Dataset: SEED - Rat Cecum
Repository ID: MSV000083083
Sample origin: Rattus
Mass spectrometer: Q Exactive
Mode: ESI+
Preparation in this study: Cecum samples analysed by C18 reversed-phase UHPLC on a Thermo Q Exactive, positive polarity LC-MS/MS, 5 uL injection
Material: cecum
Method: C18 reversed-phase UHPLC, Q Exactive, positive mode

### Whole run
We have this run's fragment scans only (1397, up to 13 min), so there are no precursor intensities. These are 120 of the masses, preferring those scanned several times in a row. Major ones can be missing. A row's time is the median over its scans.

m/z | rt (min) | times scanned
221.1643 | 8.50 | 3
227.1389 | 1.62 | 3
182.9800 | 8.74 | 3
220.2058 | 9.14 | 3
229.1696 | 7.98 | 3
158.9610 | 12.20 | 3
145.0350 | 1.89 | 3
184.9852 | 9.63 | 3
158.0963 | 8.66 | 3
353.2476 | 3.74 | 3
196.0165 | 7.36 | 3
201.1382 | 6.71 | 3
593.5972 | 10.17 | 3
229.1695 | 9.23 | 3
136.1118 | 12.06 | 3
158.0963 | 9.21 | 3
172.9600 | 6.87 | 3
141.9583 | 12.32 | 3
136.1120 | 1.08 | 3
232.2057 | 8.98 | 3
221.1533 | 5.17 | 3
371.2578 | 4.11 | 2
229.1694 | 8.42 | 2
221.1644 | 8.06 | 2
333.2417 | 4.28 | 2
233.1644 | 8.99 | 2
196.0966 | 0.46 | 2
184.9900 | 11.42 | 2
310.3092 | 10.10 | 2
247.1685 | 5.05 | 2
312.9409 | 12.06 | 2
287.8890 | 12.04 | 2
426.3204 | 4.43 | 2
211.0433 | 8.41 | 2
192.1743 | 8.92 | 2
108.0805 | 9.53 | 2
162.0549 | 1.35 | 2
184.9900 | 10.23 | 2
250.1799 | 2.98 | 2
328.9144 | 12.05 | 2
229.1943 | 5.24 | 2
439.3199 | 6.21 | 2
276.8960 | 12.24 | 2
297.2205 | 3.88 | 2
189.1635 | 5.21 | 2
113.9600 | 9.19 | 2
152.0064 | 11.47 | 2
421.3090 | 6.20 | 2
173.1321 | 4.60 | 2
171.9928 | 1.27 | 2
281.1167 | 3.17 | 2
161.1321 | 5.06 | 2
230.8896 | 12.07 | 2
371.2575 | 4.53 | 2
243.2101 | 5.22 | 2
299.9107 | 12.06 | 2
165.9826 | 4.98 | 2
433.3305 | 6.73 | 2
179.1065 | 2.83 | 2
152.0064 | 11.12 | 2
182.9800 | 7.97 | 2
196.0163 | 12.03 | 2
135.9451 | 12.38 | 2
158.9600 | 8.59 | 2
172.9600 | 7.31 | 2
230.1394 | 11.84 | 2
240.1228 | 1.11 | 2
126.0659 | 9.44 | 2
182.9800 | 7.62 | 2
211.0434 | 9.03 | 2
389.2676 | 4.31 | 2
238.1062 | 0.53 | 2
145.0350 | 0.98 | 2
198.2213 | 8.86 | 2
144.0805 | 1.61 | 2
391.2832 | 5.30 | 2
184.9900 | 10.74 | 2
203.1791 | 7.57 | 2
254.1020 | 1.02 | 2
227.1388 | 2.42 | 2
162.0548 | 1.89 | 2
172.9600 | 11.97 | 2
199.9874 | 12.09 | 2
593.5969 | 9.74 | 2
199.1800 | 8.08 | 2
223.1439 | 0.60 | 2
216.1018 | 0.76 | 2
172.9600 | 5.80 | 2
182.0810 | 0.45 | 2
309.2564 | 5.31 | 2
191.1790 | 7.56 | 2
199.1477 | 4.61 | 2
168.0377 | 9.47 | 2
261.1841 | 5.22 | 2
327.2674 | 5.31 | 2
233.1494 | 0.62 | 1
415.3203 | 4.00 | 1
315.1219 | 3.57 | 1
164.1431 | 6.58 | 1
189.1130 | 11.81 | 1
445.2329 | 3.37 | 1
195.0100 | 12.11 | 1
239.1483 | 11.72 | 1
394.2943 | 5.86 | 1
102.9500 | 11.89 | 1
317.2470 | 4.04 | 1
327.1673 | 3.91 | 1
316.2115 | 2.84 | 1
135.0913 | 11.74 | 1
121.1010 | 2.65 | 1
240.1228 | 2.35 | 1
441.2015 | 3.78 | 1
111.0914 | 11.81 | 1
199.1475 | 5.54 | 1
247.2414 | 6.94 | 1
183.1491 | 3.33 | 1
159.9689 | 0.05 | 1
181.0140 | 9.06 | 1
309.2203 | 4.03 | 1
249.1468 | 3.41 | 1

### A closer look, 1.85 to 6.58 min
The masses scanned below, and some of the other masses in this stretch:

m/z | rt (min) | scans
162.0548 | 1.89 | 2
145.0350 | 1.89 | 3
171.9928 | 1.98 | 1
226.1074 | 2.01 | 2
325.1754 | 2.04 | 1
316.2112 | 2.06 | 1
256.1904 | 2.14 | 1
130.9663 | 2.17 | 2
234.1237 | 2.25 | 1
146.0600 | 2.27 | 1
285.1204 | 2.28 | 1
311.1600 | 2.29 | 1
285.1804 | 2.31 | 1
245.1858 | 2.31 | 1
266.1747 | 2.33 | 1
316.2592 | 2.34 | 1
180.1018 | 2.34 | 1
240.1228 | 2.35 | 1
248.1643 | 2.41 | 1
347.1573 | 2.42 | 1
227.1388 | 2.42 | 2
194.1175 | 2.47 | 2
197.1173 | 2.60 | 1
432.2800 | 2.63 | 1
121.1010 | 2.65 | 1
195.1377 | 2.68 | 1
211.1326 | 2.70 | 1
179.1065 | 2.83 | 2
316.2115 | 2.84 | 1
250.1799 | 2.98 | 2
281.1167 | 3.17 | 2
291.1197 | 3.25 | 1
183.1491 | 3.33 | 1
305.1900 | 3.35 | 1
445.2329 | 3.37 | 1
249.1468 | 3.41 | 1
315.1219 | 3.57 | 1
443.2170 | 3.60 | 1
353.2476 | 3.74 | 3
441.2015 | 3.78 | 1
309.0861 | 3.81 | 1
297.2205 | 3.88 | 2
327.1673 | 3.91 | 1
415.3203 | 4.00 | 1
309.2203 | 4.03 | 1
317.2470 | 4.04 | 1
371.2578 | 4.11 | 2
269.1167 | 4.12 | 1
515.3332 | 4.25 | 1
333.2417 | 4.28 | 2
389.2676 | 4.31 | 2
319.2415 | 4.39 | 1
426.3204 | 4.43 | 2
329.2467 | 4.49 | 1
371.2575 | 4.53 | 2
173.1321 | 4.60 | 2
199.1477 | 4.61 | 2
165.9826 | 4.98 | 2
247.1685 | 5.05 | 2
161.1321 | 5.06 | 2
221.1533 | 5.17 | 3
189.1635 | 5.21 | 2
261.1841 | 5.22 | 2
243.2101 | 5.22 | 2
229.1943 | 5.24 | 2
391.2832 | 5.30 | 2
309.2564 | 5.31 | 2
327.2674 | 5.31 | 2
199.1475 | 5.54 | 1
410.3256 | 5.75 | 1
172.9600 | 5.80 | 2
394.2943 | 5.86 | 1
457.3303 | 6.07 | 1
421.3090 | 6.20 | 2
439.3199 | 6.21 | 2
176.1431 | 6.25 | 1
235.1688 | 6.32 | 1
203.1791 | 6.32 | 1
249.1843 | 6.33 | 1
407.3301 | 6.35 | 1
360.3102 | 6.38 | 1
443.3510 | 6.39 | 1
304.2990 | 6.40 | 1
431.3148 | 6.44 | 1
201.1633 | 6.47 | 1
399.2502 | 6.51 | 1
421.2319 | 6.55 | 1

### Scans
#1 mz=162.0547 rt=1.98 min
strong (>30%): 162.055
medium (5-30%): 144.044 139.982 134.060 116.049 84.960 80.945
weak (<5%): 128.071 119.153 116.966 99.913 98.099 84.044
Ion formula probably C9H8NO2+.

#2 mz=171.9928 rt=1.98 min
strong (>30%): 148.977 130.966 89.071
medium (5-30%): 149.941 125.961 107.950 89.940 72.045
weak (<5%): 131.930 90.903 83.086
Reads as inorganic or metal-containing ion. Confidence 0.80.

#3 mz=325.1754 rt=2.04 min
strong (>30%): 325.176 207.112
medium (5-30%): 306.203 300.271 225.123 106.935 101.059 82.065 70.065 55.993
Ion formula probably C16H25N2O5+. A better scan would help confirm this. Confidence 0.69.
Annotated peaks:
  325.176 precursor
  225.123 C11H17N2O3+
  207.112 C11H15N2O2+
  101.059 C5H9O2+
  82.065 C5H8N+
  70.065 C4H8N+

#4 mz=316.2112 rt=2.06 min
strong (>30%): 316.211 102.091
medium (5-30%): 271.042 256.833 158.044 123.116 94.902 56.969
Likely formula C16H29NO5 ([M+H]+, ion C16H30NO5+). A better scan would help confirm this. Confidence 0.83.
Annotated peaks:
  316.211 precursor
  158.044 C6H8NO4+
  123.116 C9H15+
  102.091 C5H12NO+

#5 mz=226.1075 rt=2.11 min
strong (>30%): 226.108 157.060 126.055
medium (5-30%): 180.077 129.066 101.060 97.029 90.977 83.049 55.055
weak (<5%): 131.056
Ion formula probably C11H16NO4+. Confidence 0.63.
Annotated peaks:
  226.108 precursor
  126.055 C6H8NO2+
  101.060 C5H9O2+
  97.029 C5H5O2+
  83.049 C5H7O+
  55.055 C4H7+
Possible structures for C11H15NO4 [M+H]+ (probability):
  35% 5-(3-hydroxy-2-methyl-4-oxo-1-pyridinyl)pentanoic acid, Cc1c(O)c(=O)ccn1CCCCC(=O)O
  65% something else

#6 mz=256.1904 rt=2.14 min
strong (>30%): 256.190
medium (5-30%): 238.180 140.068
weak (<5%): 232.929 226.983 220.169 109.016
Ion formula probably C14H26NO3+.

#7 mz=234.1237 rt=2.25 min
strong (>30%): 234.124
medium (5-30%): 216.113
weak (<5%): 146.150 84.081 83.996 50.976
Likely formula C12H15N3O2 ([M+H]+, ion C12H16N3O2+). Confidence 0.84.
Annotated peaks:
  234.124 precursor
  216.113 C12H14N3O+
  84.081 C5H10N+
  83.996 C2N2O2+•

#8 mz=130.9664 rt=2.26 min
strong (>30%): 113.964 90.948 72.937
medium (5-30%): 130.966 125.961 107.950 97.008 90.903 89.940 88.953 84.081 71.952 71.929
Reads as inorganic or metal-containing ion. Confidence 0.80.

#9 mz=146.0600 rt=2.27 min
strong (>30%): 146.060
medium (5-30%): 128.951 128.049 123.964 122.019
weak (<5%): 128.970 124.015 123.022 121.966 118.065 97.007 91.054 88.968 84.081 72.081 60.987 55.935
Ion formula C9H8NO+; adduct and structure open.

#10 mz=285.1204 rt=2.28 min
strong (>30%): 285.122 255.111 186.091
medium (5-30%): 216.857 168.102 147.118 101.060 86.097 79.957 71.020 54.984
Likely formula C14H18N2O3 ([M+Na]+, ion C14H18N2NaO3+). A better scan would help confirm this. Confidence 0.72.
Annotated peaks:
  285.122 precursor
  255.111 C13H16N2NaO2+
  186.091 C12H12NO+
  168.102 C9H14NO2+
  101.060 C5H9O2+
  86.097 C5H12N+

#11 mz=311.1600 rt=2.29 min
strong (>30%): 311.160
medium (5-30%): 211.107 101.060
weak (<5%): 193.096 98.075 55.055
Likely formula C15H22N2O5 ([M+H]+, ion C15H23N2O5+). A better scan would help confirm this. Confidence 0.70.
Annotated peaks:
  311.160 precursor
  211.107 C10H15N2O3+
  193.096 C10H13N2O2+
  101.060 C5H9O2+
  55.055 C4H7+

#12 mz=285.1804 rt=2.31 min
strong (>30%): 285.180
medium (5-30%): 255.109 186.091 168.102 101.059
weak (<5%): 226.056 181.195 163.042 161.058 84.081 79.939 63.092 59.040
Likely formula C14H24N2O4 ([M+H]+, ion C14H25N2O4+). A better scan would help confirm this. Confidence 0.76.
Annotated peaks:
  285.180 precursor
  186.091 C12H12NO+
  181.195 C13H25+
  168.102 C9H14NO2+
  101.059 C5H9O2+
  84.081 C5H10N+

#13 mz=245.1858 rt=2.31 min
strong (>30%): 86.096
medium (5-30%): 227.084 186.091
Likely formula C12H24N2O3 ([M+H]+, ion C12H25N2O3+). Confidence 0.98. Likely class: Carboxylic acids and derivatives.
Annotated peaks:
  86.096 C5H12N+

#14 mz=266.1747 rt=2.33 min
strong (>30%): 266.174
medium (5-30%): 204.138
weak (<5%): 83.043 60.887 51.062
Likely formula C15H23NO3 ([M+H]+, ion C15H24NO3+). Confidence 0.89.
Annotated peaks:
  266.174 precursor
  204.138 C13H18NO+

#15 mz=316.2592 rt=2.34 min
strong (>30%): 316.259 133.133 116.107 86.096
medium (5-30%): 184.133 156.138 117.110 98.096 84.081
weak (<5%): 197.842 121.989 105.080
Candidate ion formulas, none certain: C16H34N3O3+ 0.82. The first would be C16H33N3O3 as [M+H]+. Assuming C16H34N3O3+: fragments: 184.133 C10H18NO2+, 156.138 C9H18NO+, 133.133 C6H17N2O+, 116.107 C6H14NO+, 98.096 C6H12N+, 86.096 C5H12N+, 84.081 C5H10N+. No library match.

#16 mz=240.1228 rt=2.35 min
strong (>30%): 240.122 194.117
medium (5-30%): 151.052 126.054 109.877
Ion formula probably C12H18NO4+. Confidence 0.68. Likely class: Carboxylic acids and derivatives.
Annotated peaks:
  240.122 precursor
  194.117 C11H16NO2+
  126.054 C6H8NO2+
Possible structures for C12H17NO4 [M+H]+ (probability):
  35% CCC(C(=O)O)N1C(=O)C2CCCCC2C1=O
  65% something else

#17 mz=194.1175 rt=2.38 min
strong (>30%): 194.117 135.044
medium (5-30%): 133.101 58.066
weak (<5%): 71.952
[M]+ of C11H16NO2; best candidate, uncertain: (4-carboxyphenyl)methyl-trimethylazanium, C[N+](C)(C)Cc1ccc(C(=O)O)cc1. Confidence 0.56.
Annotated peaks:
  194.117 precursor
  135.044 C8H7O2+
  133.101 C10H13+
  58.066 C3H8N+
Possible structures for C11H16NO2 [M]+ (probability):
  56% (4-carboxyphenyl)methyl-trimethylazanium, C[N+](C)(C)Cc1ccc(C(=O)O)cc1
  6% (3-carboxyphenyl)methyl-trimethylazanium, C[N+](C)(C)Cc1cccc(C(=O)O)c1
  38% something else

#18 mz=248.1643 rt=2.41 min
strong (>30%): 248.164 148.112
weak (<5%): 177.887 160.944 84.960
Likely formula C15H21NO2 ([M+H]+, ion C15H22NO2+). Confidence 0.78.
Annotated peaks:
  248.164 precursor
  148.112 C10H14N+

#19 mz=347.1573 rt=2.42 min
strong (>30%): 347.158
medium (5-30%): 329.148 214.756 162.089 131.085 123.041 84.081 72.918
Ion formula probably C16H24N2NaO5+. Confidence 0.71.
Annotated peaks:
  347.158 precursor
  162.089 C8H13NNaO+
  131.085 C10H11+
  123.041 C5H8NaO2+
  84.081 C5H10N+

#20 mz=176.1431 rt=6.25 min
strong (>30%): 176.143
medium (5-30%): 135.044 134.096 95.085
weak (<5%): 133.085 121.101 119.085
Ion formula C12H18N+; adduct and structure open. Confidence 0.99.
Annotated peaks:
  176.143 precursor
  134.096 C9H12N+
  121.101 C9H13+
  119.085 C9H11+
  95.085 C7H11+

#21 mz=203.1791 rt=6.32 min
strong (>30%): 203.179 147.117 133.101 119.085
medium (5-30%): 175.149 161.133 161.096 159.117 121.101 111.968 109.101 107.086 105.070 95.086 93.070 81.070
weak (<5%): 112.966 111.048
Ion formula C15H23+; adduct and structure open. Confidence 1.00.
Annotated peaks:
  203.179 precursor
  161.133 C12H17+
  159.117 C12H15+
  147.117 C11H15+
  133.101 C10H13+
  121.101 C9H13+
  119.085 C9H11+
  109.101 C8H13+
  107.086 C8H11+
  105.070 C8H9+
  95.086 C7H11+
  93.070 C7H9+
  81.070 C6H9+

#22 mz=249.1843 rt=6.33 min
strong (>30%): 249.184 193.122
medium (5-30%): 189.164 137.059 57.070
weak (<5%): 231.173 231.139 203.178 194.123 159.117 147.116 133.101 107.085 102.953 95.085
Ion formula C16H25O2+; adduct and structure open. Confidence 1.00.
Annotated peaks:
  249.184 precursor
  193.122 C12H17O2+
  189.164 C14H21+
  159.117 C12H15+
  147.116 C11H15+
  137.059 C8H9O2+
  133.101 C10H13+
  107.085 C8H11+
  95.085 C7H11+
  57.070 C4H9+

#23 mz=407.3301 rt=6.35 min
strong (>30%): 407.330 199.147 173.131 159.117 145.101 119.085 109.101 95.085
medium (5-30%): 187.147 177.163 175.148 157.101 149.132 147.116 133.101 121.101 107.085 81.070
Ion formula C29H43O+; adduct and structure open. Confidence 0.99.
Annotated peaks:
  407.330 precursor
  199.147 C15H19+
  187.147 C14H19+
  177.163 C13H21+
  175.148 C13H19+
  173.131 C13H17+
  159.117 C12H15+
  157.101 C12H13+
  149.132 C11H17+
  147.116 C11H15+
  145.101 C11H13+
  133.101 C10H13+
  121.101 C9H13+
  119.085 C9H11+
  109.101 C8H13+
  107.085 C8H11+
  95.085 C7H11+
  81.070 C6H9+

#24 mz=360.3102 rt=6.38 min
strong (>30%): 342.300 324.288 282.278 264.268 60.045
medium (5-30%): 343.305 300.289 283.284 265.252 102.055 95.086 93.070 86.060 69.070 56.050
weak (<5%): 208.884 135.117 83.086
[M+H]+ of Cer 20:0;O3, C20H41NO4; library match, given at the level the spectrum supports. Compound class: ceramide.
Annotated peaks:
  342.300 C20H40NO3+
  300.289 C18H38NO2+
  282.278 C18H36NO+
  265.252 C18H33O+
  264.268 C18H34N+
  135.117 C10H15+
  102.055 C4H8NO2+
  95.086 C7H11+
  93.070 C7H9+
  86.060 C4H8NO+
  83.086 C6H11+
  69.070 C5H9+
  60.045 C2H6NO+
  56.050 C3H6N+

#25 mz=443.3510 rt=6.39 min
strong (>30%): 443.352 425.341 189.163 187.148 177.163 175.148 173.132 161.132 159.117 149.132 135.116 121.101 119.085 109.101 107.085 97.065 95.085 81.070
Level 3: related to the [M+H]+ ion of 22-Hydoxy-2-hopen-1-one, CC(C)(O)C1CCC2(C)C1CCC1(C)C2CCC2C3(C)C(=O)C=CC(C)(C)C3CCC21C, with +O -CH2 (+1.9793 Da). That gives C29H46O3 ([M+H]+). Treat the relationship as a lead only.
Annotated peaks:
  443.352 precursor
  425.341 C29H45O2+
  189.163 C14H21+
  187.148 C14H19+
  177.163 C13H21+
  175.148 C13H19+
  173.132 C13H17+
  161.132 C12H17+
  159.117 C12H15+
  149.132 C11H17+
  135.116 C10H15+
  121.101 C9H13+
  119.085 C9H11+
  109.101 C8H13+
  107.085 C8H11+
  97.065 C6H9O+
  95.085 C7H11+
  81.070 C6H9+

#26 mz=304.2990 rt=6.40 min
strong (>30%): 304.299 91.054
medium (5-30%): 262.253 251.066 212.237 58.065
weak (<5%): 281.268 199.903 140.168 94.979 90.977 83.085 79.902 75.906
[M]+ of C21H38N: Benzododecinium, CCCCCCCCCCCC[N+](C)(C)Cc1ccccc1, or an isomer much like it. Confidence 0.93. Likely class: Benzene and substituted derivatives.
Annotated peaks:
  304.299 precursor
  262.253 C18H32N+
  212.237 C14H30N+
  91.054 C7H7+
  83.085 C6H11+
  58.065 C3H8N+

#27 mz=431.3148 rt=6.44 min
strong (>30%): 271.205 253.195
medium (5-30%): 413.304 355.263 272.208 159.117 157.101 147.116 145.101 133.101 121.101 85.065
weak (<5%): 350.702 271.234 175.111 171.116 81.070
Ion formula C27H43O4+; adduct and structure open. Confidence 1.00. Likely class: Steroids and steroid derivatives.
Annotated peaks:
  413.304 C27H41O3+
  355.263 C24H35O2+
  271.205 C19H27O+
  253.195 C19H25+
  175.111 C12H15O+
  171.116 C13H15+
  159.117 C12H15+
  157.101 C12H13+
  147.116 C11H15+
  145.101 C11H13+
  133.101 C10H13+
  121.101 C9H13+
  85.065 C5H9O+
  81.070 C6H9+

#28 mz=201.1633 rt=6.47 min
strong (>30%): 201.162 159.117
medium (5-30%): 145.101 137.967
Ion formula C15H21+; adduct and structure open. Confidence 0.99.
Annotated peaks:
  201.162 precursor
  159.117 C12H15+
  145.101 C11H13+

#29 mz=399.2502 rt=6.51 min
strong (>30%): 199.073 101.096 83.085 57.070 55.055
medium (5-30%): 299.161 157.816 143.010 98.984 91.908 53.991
Best structure, with high confidence: Tri(butoxyethyl)phosphate, CCCCOCCOP(=O)(OCCOCCCC)OCCOCCCC (C18H39O7P, [M+H]+). Confidence 0.97. Likely class: Organic phosphoric acids and derivatives.
Annotated peaks:
  299.161 C12H28O6P+ from *OP(=O)(OCCOCCCC)OCCOCCCC
  199.073 C6H16O5P+
  143.010 C2H8O5P+
  101.096 C6H13O+ from *CCOCCCC
  98.984 H4O4P+
  83.085 C6H11+
  57.070 C4H9+ from *CCCC
  55.055 C4H7+
Possible structures for C18H39O7P [M+H]+ (probability):
  97% Tri(butoxyethyl)phosphate, CCCCOCCOP(=O)(OCCOCCCC)OCCOCCCC
  3% something else

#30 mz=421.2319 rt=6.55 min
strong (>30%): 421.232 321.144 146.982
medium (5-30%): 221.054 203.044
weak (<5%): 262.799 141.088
Comes out with scan 29, and the two masses fit one molecule, C18H39O7P, as [M+H]+ there and [M+Na]+ here. So this ion is probably C18H39NaO7P+.
Annotated peaks:
  421.232 precursor
  321.144 C12H27NaO6P+
  221.054 C6H15NaO5P+
  203.044 C6H13NaO4P+
  146.982 C2H5NaO4P+
  141.088 C6H14NaO2+
Possible structures for C18H39O7P [M+Na]+ (probability):
  17% Tri(butoxyethyl)phosphate, CCCCOCCOP(=O)(OCCOCCCC)OCCOCCCC
  83% something else

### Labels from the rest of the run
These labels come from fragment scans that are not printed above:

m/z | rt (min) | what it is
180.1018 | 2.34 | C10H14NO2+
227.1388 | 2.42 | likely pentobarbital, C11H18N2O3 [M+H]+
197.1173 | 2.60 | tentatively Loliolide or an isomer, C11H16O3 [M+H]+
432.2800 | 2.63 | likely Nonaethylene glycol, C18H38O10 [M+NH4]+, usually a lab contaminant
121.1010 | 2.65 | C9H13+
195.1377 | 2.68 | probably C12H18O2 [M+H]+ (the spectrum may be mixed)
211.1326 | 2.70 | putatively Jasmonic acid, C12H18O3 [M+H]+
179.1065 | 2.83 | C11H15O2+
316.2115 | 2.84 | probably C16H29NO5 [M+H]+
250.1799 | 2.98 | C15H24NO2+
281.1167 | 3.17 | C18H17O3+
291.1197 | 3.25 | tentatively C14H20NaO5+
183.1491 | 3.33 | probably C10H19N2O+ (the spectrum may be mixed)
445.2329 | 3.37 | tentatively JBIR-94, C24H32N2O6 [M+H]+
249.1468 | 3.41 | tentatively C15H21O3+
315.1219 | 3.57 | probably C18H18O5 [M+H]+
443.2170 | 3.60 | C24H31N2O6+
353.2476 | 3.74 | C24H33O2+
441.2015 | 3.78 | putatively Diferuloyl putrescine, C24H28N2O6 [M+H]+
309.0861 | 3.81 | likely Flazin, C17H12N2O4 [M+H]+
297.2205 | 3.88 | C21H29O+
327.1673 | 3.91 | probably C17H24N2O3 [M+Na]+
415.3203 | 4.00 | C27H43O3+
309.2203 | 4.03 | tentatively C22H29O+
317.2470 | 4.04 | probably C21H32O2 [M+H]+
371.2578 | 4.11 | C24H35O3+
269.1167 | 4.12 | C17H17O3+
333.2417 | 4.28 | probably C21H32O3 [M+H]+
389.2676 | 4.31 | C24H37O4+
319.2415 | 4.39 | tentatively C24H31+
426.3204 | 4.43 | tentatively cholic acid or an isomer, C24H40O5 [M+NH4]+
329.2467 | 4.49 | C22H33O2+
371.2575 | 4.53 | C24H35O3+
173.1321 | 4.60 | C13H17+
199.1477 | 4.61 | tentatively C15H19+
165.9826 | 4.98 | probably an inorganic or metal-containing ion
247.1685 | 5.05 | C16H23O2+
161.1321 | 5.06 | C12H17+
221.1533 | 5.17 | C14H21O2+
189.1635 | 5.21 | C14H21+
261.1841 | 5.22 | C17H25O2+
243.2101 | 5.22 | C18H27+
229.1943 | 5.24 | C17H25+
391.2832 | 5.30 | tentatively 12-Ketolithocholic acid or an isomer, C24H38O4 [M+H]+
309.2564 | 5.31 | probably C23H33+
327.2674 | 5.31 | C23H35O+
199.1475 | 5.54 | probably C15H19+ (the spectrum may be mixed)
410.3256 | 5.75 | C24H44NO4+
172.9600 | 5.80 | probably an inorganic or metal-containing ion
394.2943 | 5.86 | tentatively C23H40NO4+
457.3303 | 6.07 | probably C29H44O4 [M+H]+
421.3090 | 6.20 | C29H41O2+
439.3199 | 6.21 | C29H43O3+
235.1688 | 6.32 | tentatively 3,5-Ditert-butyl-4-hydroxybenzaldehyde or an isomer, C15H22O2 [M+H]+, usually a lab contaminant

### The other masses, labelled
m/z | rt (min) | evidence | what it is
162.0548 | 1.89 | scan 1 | tentatively C9H8NO2+
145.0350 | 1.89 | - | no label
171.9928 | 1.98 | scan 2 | probably an inorganic or metal-containing ion
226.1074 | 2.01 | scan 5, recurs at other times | tentatively C11H16NO4+ (perhaps background, or a peak's tail)
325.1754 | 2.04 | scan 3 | tentatively C16H25N2O5+
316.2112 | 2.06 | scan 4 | probably C16H29NO5 [M+H]+
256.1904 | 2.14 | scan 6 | tentatively C14H26NO3+
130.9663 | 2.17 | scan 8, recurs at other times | probably an inorganic or metal-containing ion (perhaps background, or a peak's tail)
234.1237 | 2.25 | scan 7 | probably C12H15N3O2 [M+H]+
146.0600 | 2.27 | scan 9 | probably C9H8NO+
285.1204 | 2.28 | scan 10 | probably C14H18N2O3 [M+Na]+
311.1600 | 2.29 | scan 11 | probably C15H22N2O5 [M+H]+
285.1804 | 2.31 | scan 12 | probably C14H24N2O4 [M+H]+
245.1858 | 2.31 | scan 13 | probably C12H24N2O3 [M+H]+
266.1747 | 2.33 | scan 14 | probably C15H23NO3 [M+H]+
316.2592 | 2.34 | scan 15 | no label
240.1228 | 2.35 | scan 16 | tentatively C12H18NO4+
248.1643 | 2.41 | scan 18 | probably C15H21NO2 [M+H]+
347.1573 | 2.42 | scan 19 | tentatively C16H24N2NaO5+
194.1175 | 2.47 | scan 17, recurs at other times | tentatively (4-carboxyphenyl)methyl-trimethylazanium, C11H16NO2 [M]+, usually a lab contaminant (perhaps background, or a peak's tail)
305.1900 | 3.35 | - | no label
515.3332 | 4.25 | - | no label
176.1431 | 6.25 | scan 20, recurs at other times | C12H18N+ (perhaps background, or a peak's tail)
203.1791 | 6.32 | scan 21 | C15H23+
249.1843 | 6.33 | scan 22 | C16H25O2+
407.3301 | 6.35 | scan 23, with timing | probably [M+H-2H2O]+ of the molecule that gives 443.3510 (C29H46O3)
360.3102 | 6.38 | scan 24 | putatively Cer 20:0;O3, C20H41NO4 [M+H]+
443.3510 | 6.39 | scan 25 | probably C29H46O3 [M+H]+
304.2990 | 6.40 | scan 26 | Benzododecinium or an isomer, C21H38N [M]+, usually a lab contaminant
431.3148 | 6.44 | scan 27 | C27H43O4+
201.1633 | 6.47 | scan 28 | C15H21+
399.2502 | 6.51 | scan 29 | Tri(butoxyethyl)phosphate, C18H39O7P [M+H]+, usually a lab contaminant
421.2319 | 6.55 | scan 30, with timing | probably [M+Na]+ of the molecule that gives 399.2502 (Tri(butoxyethyl)phosphate), usually a lab contaminant

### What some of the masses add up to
- At 6.39 min, 2 masses probably come from one molecule, C29H46O3: 443.3510 [M+H]+ and 407.3301 [M+H-2H2O]+.
- At 6.51 min, 2 masses probably come from one molecule, Tri(butoxyethyl)phosphate (C18H39O7P), usually a lab contaminant: 399.2502 [M+H]+ and 421.2319 [M+Na]+.